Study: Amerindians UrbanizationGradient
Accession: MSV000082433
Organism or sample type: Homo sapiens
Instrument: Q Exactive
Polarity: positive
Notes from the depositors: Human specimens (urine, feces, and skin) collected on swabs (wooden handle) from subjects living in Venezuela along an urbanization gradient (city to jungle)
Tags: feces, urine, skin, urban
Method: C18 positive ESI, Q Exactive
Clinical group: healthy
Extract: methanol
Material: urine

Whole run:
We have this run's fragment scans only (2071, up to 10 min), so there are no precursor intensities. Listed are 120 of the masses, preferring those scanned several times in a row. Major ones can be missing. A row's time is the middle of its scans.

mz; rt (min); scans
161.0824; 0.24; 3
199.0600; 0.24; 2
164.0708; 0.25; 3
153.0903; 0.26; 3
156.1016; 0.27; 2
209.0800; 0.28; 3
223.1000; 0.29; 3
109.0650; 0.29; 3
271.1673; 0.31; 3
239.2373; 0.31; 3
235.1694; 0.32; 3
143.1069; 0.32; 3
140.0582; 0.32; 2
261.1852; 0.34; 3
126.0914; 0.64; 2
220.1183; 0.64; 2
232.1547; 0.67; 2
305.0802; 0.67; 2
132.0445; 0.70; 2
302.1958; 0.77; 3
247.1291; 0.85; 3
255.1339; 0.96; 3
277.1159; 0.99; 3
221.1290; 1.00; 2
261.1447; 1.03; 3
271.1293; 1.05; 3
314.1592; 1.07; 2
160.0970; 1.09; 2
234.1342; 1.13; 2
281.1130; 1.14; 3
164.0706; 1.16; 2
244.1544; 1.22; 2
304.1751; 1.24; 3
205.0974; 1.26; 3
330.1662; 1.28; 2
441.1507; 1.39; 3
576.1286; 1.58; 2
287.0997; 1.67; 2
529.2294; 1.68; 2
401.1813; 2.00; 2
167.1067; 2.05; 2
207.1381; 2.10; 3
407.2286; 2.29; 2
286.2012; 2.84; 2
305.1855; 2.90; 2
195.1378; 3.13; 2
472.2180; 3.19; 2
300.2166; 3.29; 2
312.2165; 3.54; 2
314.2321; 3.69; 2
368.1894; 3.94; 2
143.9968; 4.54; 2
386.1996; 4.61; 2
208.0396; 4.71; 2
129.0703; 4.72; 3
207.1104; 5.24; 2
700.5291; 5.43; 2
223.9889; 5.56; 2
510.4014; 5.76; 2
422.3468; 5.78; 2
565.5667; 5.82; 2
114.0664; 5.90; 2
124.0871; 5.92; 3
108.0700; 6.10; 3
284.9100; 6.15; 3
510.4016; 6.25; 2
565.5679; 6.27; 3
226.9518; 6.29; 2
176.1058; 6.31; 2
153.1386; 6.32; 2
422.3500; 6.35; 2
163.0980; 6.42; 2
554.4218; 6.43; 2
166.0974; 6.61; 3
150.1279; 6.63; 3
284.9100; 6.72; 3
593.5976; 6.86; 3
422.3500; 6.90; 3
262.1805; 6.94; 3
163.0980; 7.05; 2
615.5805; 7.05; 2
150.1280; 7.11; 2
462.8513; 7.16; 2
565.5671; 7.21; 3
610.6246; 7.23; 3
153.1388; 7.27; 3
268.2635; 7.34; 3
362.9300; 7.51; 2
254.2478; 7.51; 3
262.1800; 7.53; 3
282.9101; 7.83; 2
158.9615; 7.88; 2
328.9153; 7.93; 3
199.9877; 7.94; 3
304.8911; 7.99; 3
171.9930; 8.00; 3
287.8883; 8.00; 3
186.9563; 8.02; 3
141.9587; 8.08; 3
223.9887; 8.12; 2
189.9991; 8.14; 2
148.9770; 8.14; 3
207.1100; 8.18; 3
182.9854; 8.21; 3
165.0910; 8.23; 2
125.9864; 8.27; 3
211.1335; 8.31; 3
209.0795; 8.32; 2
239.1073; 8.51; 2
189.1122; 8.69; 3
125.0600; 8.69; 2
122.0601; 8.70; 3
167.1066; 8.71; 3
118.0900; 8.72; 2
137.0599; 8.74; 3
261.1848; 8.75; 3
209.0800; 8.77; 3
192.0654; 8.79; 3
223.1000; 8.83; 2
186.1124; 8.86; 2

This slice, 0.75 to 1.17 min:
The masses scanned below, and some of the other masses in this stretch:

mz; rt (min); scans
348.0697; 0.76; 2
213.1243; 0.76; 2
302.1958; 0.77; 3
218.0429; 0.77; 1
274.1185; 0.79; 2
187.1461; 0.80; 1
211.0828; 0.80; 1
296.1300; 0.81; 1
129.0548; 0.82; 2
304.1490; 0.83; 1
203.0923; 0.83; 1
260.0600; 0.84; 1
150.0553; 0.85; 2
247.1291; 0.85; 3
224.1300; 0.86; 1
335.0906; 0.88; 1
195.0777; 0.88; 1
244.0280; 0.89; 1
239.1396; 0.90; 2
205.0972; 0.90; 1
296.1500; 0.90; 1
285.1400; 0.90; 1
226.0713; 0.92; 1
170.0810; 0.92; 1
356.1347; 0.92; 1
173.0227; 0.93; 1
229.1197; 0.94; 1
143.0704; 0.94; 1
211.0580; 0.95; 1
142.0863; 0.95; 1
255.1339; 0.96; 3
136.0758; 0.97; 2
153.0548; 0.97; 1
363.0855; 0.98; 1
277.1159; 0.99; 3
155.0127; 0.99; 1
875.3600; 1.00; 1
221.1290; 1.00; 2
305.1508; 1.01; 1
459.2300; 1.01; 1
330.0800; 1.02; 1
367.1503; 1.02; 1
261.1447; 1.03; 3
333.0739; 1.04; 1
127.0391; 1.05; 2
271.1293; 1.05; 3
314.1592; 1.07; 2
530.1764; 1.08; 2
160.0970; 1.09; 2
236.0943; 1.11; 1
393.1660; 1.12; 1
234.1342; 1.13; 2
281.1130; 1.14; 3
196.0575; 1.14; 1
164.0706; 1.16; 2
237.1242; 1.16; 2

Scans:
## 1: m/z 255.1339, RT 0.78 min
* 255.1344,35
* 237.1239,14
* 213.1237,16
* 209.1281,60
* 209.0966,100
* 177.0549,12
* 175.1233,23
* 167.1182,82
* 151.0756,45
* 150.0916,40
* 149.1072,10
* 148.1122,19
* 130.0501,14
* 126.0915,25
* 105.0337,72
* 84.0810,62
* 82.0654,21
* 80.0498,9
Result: Ion formula C12H19N2O4+; adduct and structure open. Class: Carboxylic acids and derivatives.
Annotated peaks: 255.1344 precursor; 237.1239 C12H17N2O3+ loss of H2O; 213.1237 C10H17N2O3+ loss of C2H2O; 209.1281 C11H17N2O2+ loss of CH2O2; 177.0549 C10H9O3+; 175.1233 C11H15N2+ loss of CH4O4; 167.1182 C9H15N2O+ loss of C3H4O3; 151.0756 C9H11O2+; 150.0916 C9H12NO+; 149.1072 C9H13N2+; 148.1122 C10H14N+; 130.0501 C5H8NO3+; 126.0915 C7H12NO+; 105.0337 C7H5O+; 84.0810 C5H10N+; 82.0654 C5H8N+; 80.0498 C5H6N+
Structure candidates for C12H18N2O4 [M+H]+, most likely first: Pyridosine, Cc1cc(=O)c(O)cn1CCCCC(N)C(=O)O, p=0.06; pyrraline, NC(CCCCn1c(C=O)ccc1CO)C(=O)O, p=0.04; 2-acetamido-6-(5-oxo-2H-pyrrol-1-yl)hexanoic acid, CC(=O)NC(CCCCN1CC=CC1=O)C(=O)O, p=0.04; not listed, p=0.86

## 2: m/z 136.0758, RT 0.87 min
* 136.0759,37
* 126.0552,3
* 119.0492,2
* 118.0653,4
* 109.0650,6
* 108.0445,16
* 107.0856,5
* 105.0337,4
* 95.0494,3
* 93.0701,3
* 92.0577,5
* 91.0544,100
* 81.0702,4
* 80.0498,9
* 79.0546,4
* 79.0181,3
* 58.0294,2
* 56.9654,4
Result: Ion formula C8H10NO+; adduct and structure open.
Annotated peaks: 136.0759 precursor; 109.0650 C7H9O+ loss of HCN; 108.0445 C6H6NO+ loss of C2H4; 91.0544 C7H7+ loss of CH3NO; 81.0702 C6H9+ loss of C2HNO; 80.0498 C5H6N+ loss of C3H4O

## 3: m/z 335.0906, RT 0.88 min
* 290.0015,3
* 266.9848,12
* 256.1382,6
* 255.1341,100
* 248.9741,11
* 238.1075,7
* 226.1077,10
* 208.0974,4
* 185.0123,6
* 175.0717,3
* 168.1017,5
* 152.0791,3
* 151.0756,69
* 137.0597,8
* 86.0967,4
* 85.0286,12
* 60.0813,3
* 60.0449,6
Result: Neutral losses: SO3 to 255.1341. Fragments with one fitting formula: 85.0286 C4H5O2+, 60.0449 C2H6NO+. Ranked ion formulas (unconfirmed): C12H19N2O7S+, score 0.42.

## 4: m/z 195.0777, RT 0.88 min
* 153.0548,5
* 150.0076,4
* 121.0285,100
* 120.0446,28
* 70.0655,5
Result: Tentatively 4-Aminohippuric acid, Nc1ccc(C(=O)NCC(=O)O)cc1 (C9H10N2O3, [M+H]+).
Annotated peaks: 153.0548 C8H9O3+ loss of CH2N2; 121.0285 C7H5O2+ loss of C2H6N2O; 120.0446 C7H6NO+ loss of C2H5NO2; 70.0655 C4H8N+
Structure candidates for C9H10N2O3 [M+H]+, most likely first: 4-Aminohippuric acid, Nc1ccc(C(=O)NCC(=O)O)cc1, p=0.57; not listed, p=0.43

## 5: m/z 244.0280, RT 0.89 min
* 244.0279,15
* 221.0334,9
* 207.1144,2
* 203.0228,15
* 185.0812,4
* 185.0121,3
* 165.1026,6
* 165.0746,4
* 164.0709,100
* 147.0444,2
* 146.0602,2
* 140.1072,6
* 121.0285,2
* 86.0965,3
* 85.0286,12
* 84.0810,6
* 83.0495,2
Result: Neutral losses: SO3 to 164.0709. Fragments with one fitting formula: 85.0286 C4H5O2+. Ranked ion formulas (unconfirmed): C9H10NO5S+, score 0.41.

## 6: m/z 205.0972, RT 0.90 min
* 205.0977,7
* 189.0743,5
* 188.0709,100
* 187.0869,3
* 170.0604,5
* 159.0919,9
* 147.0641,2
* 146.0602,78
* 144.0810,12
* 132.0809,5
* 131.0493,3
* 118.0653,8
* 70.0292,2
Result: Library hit: Tryptophan; C11H12N2O2; [M+H]+; NC(Cc1c[nH]c2ccccc12)C(=O)O. Could also be O=C(O)CNCc1c[nH]c2ccccc12. Class: Indoles and derivatives.
Annotated peaks: 205.0977 precursor; 188.0709 C11H10NO2+ loss of NH3; 170.0604 C11H8NO+ loss of H2O + NH3; 159.0919 C10H11N2+ loss of CH2O2; 146.0602 C9H8NO+ loss of C2H5NO; 144.0810 C10H10N+ loss of CH3NO2; 132.0809 C9H10N+ loss of C2H3NO2; 118.0653 C8H8N+ loss of C3H5NO2

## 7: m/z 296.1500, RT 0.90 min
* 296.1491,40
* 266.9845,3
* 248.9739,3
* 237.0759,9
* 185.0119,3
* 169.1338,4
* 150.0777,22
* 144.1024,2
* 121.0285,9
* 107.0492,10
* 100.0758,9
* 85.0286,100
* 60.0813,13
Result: C15H22NO5+; most likely C15H21NO5 as [M+H]+. No structure assigned.
Annotated peaks: 296.1491 precursor; 237.0759 C12H13O5+ loss of C3H9N; 121.0285 C7H5O2+; 107.0492 C7H7O+; 100.0758 C5H10NO+; 85.0286 C4H5O2+; 60.0813 C3H10N+
Structure candidates for C15H21NO5 [M+H]+, most likely first: 4-hydroxyphenylacetoylcarnitine, C[N+](C)(C)CC(CC(=O)[O-])OC(=O)Cc1ccc(O)cc1, p=0.26; not listed, p=0.74

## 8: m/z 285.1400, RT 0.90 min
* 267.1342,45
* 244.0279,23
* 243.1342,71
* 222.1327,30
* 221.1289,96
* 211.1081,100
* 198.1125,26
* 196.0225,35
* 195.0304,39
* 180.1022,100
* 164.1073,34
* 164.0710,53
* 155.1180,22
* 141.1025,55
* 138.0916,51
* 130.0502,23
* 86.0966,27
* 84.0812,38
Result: Fragments with one fitting formula: 164.1073 C10H14NO+, 141.1025 C7H13N2O+, 138.0916 C8H12NO+, 86.0966 C5H12N+, 84.0812 C5H10N+. Possible markers: 86.0966 (leucine or isoleucine immonium), 84.0812 (lysine or pipecolate immonium).

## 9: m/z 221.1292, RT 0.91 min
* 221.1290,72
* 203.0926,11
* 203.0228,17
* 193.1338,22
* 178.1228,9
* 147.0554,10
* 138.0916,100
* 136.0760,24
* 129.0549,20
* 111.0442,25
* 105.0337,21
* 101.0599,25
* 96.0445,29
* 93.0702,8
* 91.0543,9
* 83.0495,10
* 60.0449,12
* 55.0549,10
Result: Best ion formula, uncertain: C12H17N2O2+.
Annotated peaks: 221.1290 precursor; 193.1338 C11H17N2O+ loss of CO; 178.1228 C11H16NO+ loss of HNCO; 147.0554 C8H7N2O+ loss of C4H10O; 138.0916 C8H12NO+ loss of C4H5NO; 136.0760 C8H10NO+ loss of C4H7NO; 111.0442 C6H7O2+; 105.0337 C7H5O+; 101.0599 C5H9O2+; 96.0445 C5H6NO+; 93.0702 C7H9+; 91.0543 C7H7+; 83.0495 C5H7O+; 60.0449 C2H6NO+; 55.0549 C4H7+

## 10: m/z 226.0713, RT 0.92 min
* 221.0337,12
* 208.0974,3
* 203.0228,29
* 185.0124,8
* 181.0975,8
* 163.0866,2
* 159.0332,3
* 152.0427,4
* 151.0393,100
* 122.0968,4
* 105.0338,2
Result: Ion formula C10H12NO5+; adduct and structure open. This scan alone may not settle the call.
Annotated peaks: 151.0393 C8H7O3+ loss of C2H5NO2

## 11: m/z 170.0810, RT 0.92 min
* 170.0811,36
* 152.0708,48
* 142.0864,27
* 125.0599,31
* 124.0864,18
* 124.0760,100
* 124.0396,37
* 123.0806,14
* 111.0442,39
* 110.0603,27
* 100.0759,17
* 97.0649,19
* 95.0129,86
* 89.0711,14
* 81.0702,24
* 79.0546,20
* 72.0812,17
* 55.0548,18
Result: C8H12NO3+; most likely C8H11NO3 as [M+H]+. No structure assigned.
Annotated peaks: 170.0811 precursor; 152.0708 C8H10NO2+ loss of H2O; 142.0864 C7H12NO2+ loss of CO; 125.0599 C7H9O2+ loss of CH3NO; 124.0760 C7H10NO+ loss of CH2O2; 124.0396 C6H6NO2+ loss of C2H6O; 111.0442 C6H7O2+ loss of C2H5NO; 110.0603 C6H8NO+ loss of C2H4O2; 100.0759 C5H10NO+ loss of C3H2O2; 97.0649 C6H9O+ loss of C2H3NO2; 95.0129 C5H3O2+ loss of C3H9NO; 81.0702 C6H9+ loss of C2H3NO3; 79.0546 C6H7+ loss of C2H5NO3; 72.0812 C4H10N+ loss of C4H2O3; 55.0548 C4H7+

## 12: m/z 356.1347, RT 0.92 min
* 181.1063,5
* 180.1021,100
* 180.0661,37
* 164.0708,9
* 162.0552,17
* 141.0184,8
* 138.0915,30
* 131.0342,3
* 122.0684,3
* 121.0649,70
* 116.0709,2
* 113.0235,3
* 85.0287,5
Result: C16H22NO8+; most likely C16H21NO8 as [M+H]+. No structure assigned. Class: Organooxygen compounds.
Annotated peaks: 180.1021 C10H14NO2+; 180.0661 C9H10NO3+; 164.0708 C9H10NO2+; 162.0552 C9H8NO2+; 141.0184 C6H5O4+; 138.0915 C8H12NO+; 121.0649 C8H9O+; 85.0287 C4H5O2+
Structure candidates for C16H21NO8 [M+H]+, most likely first: CC(=O)NCCc1ccc(OC2OC(C(=O)O)C(O)C(O)C2O)cc1 (in silico), p=0.21; not listed, p=0.79

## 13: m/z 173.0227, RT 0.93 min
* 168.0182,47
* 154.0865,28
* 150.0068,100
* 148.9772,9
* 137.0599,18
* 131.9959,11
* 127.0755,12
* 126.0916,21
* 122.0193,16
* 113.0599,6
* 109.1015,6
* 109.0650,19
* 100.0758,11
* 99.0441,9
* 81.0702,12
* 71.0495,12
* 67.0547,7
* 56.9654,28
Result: Best ion formula, uncertain: C10H5O3+. May be an in-source fragment. Much of the strong signal is not assigned to this ion.

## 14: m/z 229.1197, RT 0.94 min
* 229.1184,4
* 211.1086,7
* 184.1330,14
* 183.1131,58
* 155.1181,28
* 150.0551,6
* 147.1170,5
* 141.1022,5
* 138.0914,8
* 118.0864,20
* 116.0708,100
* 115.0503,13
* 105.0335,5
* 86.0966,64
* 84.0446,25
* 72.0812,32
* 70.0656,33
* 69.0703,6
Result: C10H17N2O4+; most likely C10H16N2O4 as [M+H]+. No structure assigned. Class: Carboxylic acids and derivatives.
Annotated peaks: 229.1184 precursor; 211.1086 C10H15N2O3+ loss of H2O; 183.1131 C9H15N2O2+ loss of CH2O2; 155.1181 C8H15N2O+ loss of C2H2O3; 150.0551 C8H8NO2+; 141.1022 C7H13N2O+ loss of C3H4O3; 138.0914 C8H12NO+ loss of C2H5NO3; 118.0864 C5H12NO2+; 116.0708 C5H10NO2+; 115.0503 C4H7N2O2+; 105.0335 C7H5O+; 86.0966 C5H12N+; 84.0446 C4H6NO+; 72.0812 C4H10N+; 70.0656 C4H8N+; 69.0703 C5H9+
Structure candidates for C10H16N2O4 [M+H]+, most likely first: Pyroglutamylvaline, CC(C)C(NC(=O)C1CCC(=O)N1)C(=O)O, p=0.24; Hydroxyprolyl-Proline, O=C(O)C1CCCN1C(=O)C1CC(O)CN1, p=0.03; CC(C)C(N)C(=O)N1C(=O)CCC1C(=O)O, p=0.03; not listed, p=0.70

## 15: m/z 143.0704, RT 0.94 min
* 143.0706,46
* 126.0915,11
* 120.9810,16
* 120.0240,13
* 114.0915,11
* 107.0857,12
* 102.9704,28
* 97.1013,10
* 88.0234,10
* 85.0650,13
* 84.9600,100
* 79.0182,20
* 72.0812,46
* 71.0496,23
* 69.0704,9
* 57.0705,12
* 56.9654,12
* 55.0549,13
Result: Best ion formula, uncertain: C7H11O3+. Much of the strong signal is not assigned to this ion.

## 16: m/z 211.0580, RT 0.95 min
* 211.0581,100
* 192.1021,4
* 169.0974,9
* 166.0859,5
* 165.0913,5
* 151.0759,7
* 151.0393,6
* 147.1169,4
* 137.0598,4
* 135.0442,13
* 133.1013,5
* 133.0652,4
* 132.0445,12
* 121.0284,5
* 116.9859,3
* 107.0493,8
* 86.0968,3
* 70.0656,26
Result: Unassigned.

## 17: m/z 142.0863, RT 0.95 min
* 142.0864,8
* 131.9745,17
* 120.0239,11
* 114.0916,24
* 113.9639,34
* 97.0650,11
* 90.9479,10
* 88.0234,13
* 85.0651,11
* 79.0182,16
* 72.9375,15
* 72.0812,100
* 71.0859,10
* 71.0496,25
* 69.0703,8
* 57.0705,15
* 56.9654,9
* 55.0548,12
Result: C7H12NO2+; most likely C7H11NO2 as [M+H]+. No structure assigned.
Annotated peaks: 142.0864 precursor; 114.0916 C6H12NO+ loss of CO; 97.0650 C6H9O+ loss of CH3NO; 85.0651 C5H9O+ loss of C2H3NO; 79.0182 C5H3O+; 72.0812 C4H10N+ loss of C3H2O2; 71.0859 C5H11+ loss of C2HNO2; 71.0496 C4H7O+ loss of C3H5NO; 69.0703 C5H9+ loss of C2H3NO2; 57.0705 C4H9+ loss of C3H3NO2; 55.0548 C4H7+ loss of C3H5NO2

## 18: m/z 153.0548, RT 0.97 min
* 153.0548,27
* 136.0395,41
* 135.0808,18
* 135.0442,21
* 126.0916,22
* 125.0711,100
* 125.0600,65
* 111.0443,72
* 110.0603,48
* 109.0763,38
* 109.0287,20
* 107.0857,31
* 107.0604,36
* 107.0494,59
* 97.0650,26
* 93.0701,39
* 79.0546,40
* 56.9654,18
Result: Comes out with scan 11, and together they fit one molecule, C8H11NO3, as [M+H]+ there and [M+H-NH3]+ here. So this ion is probably C8H9O3+.
Annotated peaks: 153.0548 precursor; 135.0442 C8H7O2+ loss of H2O; 125.0600 C7H9O2+ loss of CO; 111.0443 C6H7O2+ loss of C2H2O; 109.0287 C6H5O2+ loss of C2H4O; 107.0494 C7H7O+ loss of CH2O2; 97.0650 C6H9O+ loss of C2O2; 79.0546 C6H7+ loss of C2H2O3
Structure candidates for C8H8O3 [M+H]+, most likely first: Tetrahydrophthalic anhydride, O=C1OC(=O)C2CC=CCC12, p=0.10; 9-methylidene-3,7-dioxatricyclo[4.3.0.02,4]nonan-8-one, C=C1C(=O)OC2CC3OC3C12, p=0.06; Ortho-Vanillin, COc1cccc(C=O)c1O, p=0.05; not listed, p=0.79

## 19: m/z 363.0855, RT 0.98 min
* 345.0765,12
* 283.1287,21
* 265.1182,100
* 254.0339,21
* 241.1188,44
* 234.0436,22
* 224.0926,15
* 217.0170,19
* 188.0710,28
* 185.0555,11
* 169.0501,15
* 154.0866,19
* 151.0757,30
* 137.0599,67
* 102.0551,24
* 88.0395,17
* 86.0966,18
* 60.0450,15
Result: C13H19N2O8S+; most likely C13H18N2O8S as [M+H]+. No structure assigned.
Annotated peaks: 345.0765 C13H17N2O7S+ loss of H2O; 283.1287 C13H19N2O5+ loss of SO3; 265.1182 C13H17N2O4+ loss of H2O4S; 254.0339 C7H12NO7S+; 241.1188 C11H17N2O4+; 234.0436 C8H12NO5S+; 224.0926 C11H14NO4+; 217.0170 C8H9O5S+; 188.0710 C11H10NO2+; 185.0555 C7H9N2O4+; 169.0501 C8H9O4+; 154.0866 C8H12NO2+; 151.0757 C9H11O2+; 137.0599 C8H9O2+; 102.0551 C4H8NO2+; 88.0395 C3H6NO2+; 86.0966 C5H12N+; 60.0450 C2H6NO+

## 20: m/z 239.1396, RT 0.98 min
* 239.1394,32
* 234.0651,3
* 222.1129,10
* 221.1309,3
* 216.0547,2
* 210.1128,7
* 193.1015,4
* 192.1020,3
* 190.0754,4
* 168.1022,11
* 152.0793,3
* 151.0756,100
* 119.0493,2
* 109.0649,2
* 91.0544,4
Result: C12H19N2O3+; most likely C12H18N2O3 as [M+H]+. No structure assigned. Class: Phenols.
Annotated peaks: 239.1394 precursor; 222.1129 C12H16NO3+ loss of NH3; 210.1128 C11H16NO3+ loss of CH3N; 168.1022 C9H14NO2+ loss of C3H5NO; 151.0756 C9H11O2+ loss of C3H8N2O
Structure candidates for C12H18N2O3 [M+H]+, most likely first: COc1cc(CCNC(=O)CCN)ccc1O (in silico), p=0.14; COc1ccc(CCNC(=O)CCN)cc1O (in silico), p=0.03; not listed, p=0.83

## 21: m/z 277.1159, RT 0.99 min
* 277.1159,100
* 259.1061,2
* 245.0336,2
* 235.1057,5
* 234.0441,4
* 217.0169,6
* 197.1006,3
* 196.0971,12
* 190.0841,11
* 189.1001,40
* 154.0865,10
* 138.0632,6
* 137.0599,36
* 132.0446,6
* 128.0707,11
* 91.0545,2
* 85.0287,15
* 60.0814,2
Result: C12H18N2NaO4+; most likely C12H18N2O4 as [M+Na]+. No structure assigned. Class: Carboxylic acids and derivatives.
Annotated peaks: 277.1159 precursor; 259.1061 C12H16N2NaO3+ loss of H2O; 235.1057 C10H16N2NaO3+ loss of C2H2O; 196.0971 C10H14NO3+ loss of C2H4NNaO; 190.0841 C9H13NNaO2+ loss of C3H5NO2; 189.1001 C9H14N2NaO+ loss of C3H4O3; 154.0865 C8H12NO2+; 137.0599 C8H9O2+; 132.0446 C8H6NO+; 128.0707 C6H10NO2+; 91.0545 C7H7+; 85.0287 C4H5O2+; 60.0814 C3H10N+

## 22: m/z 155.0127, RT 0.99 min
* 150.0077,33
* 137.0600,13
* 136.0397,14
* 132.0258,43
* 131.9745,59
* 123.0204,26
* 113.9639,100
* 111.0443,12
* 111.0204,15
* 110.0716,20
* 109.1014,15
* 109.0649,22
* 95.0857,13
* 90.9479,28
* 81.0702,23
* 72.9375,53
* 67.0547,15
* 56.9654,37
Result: Unknown.

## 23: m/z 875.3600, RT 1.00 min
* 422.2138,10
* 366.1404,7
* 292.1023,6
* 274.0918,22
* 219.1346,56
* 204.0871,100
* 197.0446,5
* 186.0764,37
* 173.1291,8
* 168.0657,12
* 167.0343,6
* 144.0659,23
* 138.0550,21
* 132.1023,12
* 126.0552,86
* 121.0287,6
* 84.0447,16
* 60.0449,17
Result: Best ion formula, uncertain: C34H59N4O22+.
Annotated peaks: 366.1404 C14H24NO10+; 292.1023 C11H18NO8+; 274.0918 C11H16NO7+; 219.1346 C9H19N2O4+; 204.0871 C8H14NO5+; 197.0446 C9H9O5+; 186.0764 C8H12NO4+; 173.1291 C8H17N2O2+; 168.0657 C8H10NO3+; 167.0343 C8H7O4+; 144.0659 C6H10NO3+; 138.0550 C7H8NO2+; 132.1023 C6H14NO2+; 126.0552 C6H8NO2+; 121.0287 C7H5O2+; 84.0447 C4H6NO+; 60.0449 C2H6NO+

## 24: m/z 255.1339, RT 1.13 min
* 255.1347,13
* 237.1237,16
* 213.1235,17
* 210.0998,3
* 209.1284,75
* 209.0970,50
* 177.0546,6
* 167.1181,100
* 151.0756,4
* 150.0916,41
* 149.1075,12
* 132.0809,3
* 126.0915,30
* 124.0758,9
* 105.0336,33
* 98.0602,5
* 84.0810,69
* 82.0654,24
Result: Elutes with scan 21, and the two masses fit one molecule, C12H18N2O4, as [M+Na]+ there and [M+H]+ here. So this ion is probably C12H19N2O4+.
Annotated peaks: 255.1347 precursor; 237.1237 C12H17N2O3+ loss of H2O; 213.1235 C10H17N2O3+ loss of C2H2O; 209.1284 C11H17N2O2+ loss of CH2O2; 177.0546 C10H9O3+; 167.1181 C9H15N2O+ loss of C3H4O3; 150.0916 C9H12NO+; 149.1075 C9H13N2+; 126.0915 C7H12NO+; 124.0758 C7H10NO+; 105.0336 C7H5O+; 98.0602 C5H8NO+; 84.0810 C5H10N+; 82.0654 C5H8N+

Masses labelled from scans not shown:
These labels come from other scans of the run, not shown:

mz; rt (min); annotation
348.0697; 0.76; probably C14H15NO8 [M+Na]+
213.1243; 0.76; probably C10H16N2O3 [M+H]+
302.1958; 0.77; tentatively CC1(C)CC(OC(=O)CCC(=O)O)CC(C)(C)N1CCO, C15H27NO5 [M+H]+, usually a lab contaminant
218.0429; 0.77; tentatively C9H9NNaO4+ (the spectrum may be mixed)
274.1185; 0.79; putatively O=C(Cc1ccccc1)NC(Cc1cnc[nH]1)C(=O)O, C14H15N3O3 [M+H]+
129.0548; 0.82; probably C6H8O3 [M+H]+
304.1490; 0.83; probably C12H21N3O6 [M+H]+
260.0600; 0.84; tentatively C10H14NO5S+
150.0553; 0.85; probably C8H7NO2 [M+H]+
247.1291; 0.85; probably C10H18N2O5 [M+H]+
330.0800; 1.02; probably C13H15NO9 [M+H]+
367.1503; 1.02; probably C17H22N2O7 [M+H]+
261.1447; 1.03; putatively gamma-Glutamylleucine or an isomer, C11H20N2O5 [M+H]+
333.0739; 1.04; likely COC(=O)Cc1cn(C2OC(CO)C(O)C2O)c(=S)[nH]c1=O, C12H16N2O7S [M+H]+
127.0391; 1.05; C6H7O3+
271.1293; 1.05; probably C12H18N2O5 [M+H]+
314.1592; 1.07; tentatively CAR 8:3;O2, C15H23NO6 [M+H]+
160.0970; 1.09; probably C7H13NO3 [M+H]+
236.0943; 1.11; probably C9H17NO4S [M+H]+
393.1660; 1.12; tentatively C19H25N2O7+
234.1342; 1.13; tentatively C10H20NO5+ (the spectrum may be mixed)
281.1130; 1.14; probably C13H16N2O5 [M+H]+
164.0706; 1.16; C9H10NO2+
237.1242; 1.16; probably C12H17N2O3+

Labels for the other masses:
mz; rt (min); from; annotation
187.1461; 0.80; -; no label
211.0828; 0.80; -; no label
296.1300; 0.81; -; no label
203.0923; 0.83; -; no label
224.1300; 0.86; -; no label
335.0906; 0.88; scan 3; no label
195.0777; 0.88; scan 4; tentatively 4-Aminohippuric acid, C9H10N2O3 [M+H]+
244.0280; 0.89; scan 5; no label
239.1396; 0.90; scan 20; probably C12H18N2O3 [M+H]+
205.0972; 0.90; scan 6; putatively Tryptophan or an isomer, C11H12N2O2 [M+H]+
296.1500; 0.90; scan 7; probably C15H21NO5 [M+H]+
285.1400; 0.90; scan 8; no label
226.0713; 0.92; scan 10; probably C10H12NO5+
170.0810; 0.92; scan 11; probably C8H11NO3 [M+H]+
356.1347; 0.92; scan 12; probably C16H21NO8 [M+H]+
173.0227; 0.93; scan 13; tentatively C10H5O3+ (the spectrum may be mixed)
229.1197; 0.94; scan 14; probably C10H16N2O4 [M+H]+
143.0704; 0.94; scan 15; tentatively C7H11O3+ (the spectrum may be mixed)
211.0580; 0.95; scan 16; no label
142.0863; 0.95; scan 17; probably C7H11NO2 [M+H]+
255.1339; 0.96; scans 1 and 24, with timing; probably [M+H]+ of the molecule that gives 277.1159 (C12H18N2O4)
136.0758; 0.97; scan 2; C8H10NO+
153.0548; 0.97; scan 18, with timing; probably [M+H-NH3]+ of the molecule that gives 170.0810 (C8H11NO3)
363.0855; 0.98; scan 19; probably C13H18N2O8S [M+H]+
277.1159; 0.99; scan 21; probably C12H18N2O4 [M+Na]+
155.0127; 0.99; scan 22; no label
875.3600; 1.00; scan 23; tentatively C34H59N4O22+
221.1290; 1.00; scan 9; tentatively C12H17N2O2+
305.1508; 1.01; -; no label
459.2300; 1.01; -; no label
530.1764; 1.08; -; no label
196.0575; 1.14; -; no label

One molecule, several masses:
- At 0.92 min, 2 masses probably come from one molecule, C8H11NO3: 170.0810 [M+H]+ and 153.0548 [M+H-NH3]+.
- At 0.99 min, 2 masses probably come from one molecule, C12H18N2O4: 277.1159 [M+Na]+ and 255.1339 [M+H]+.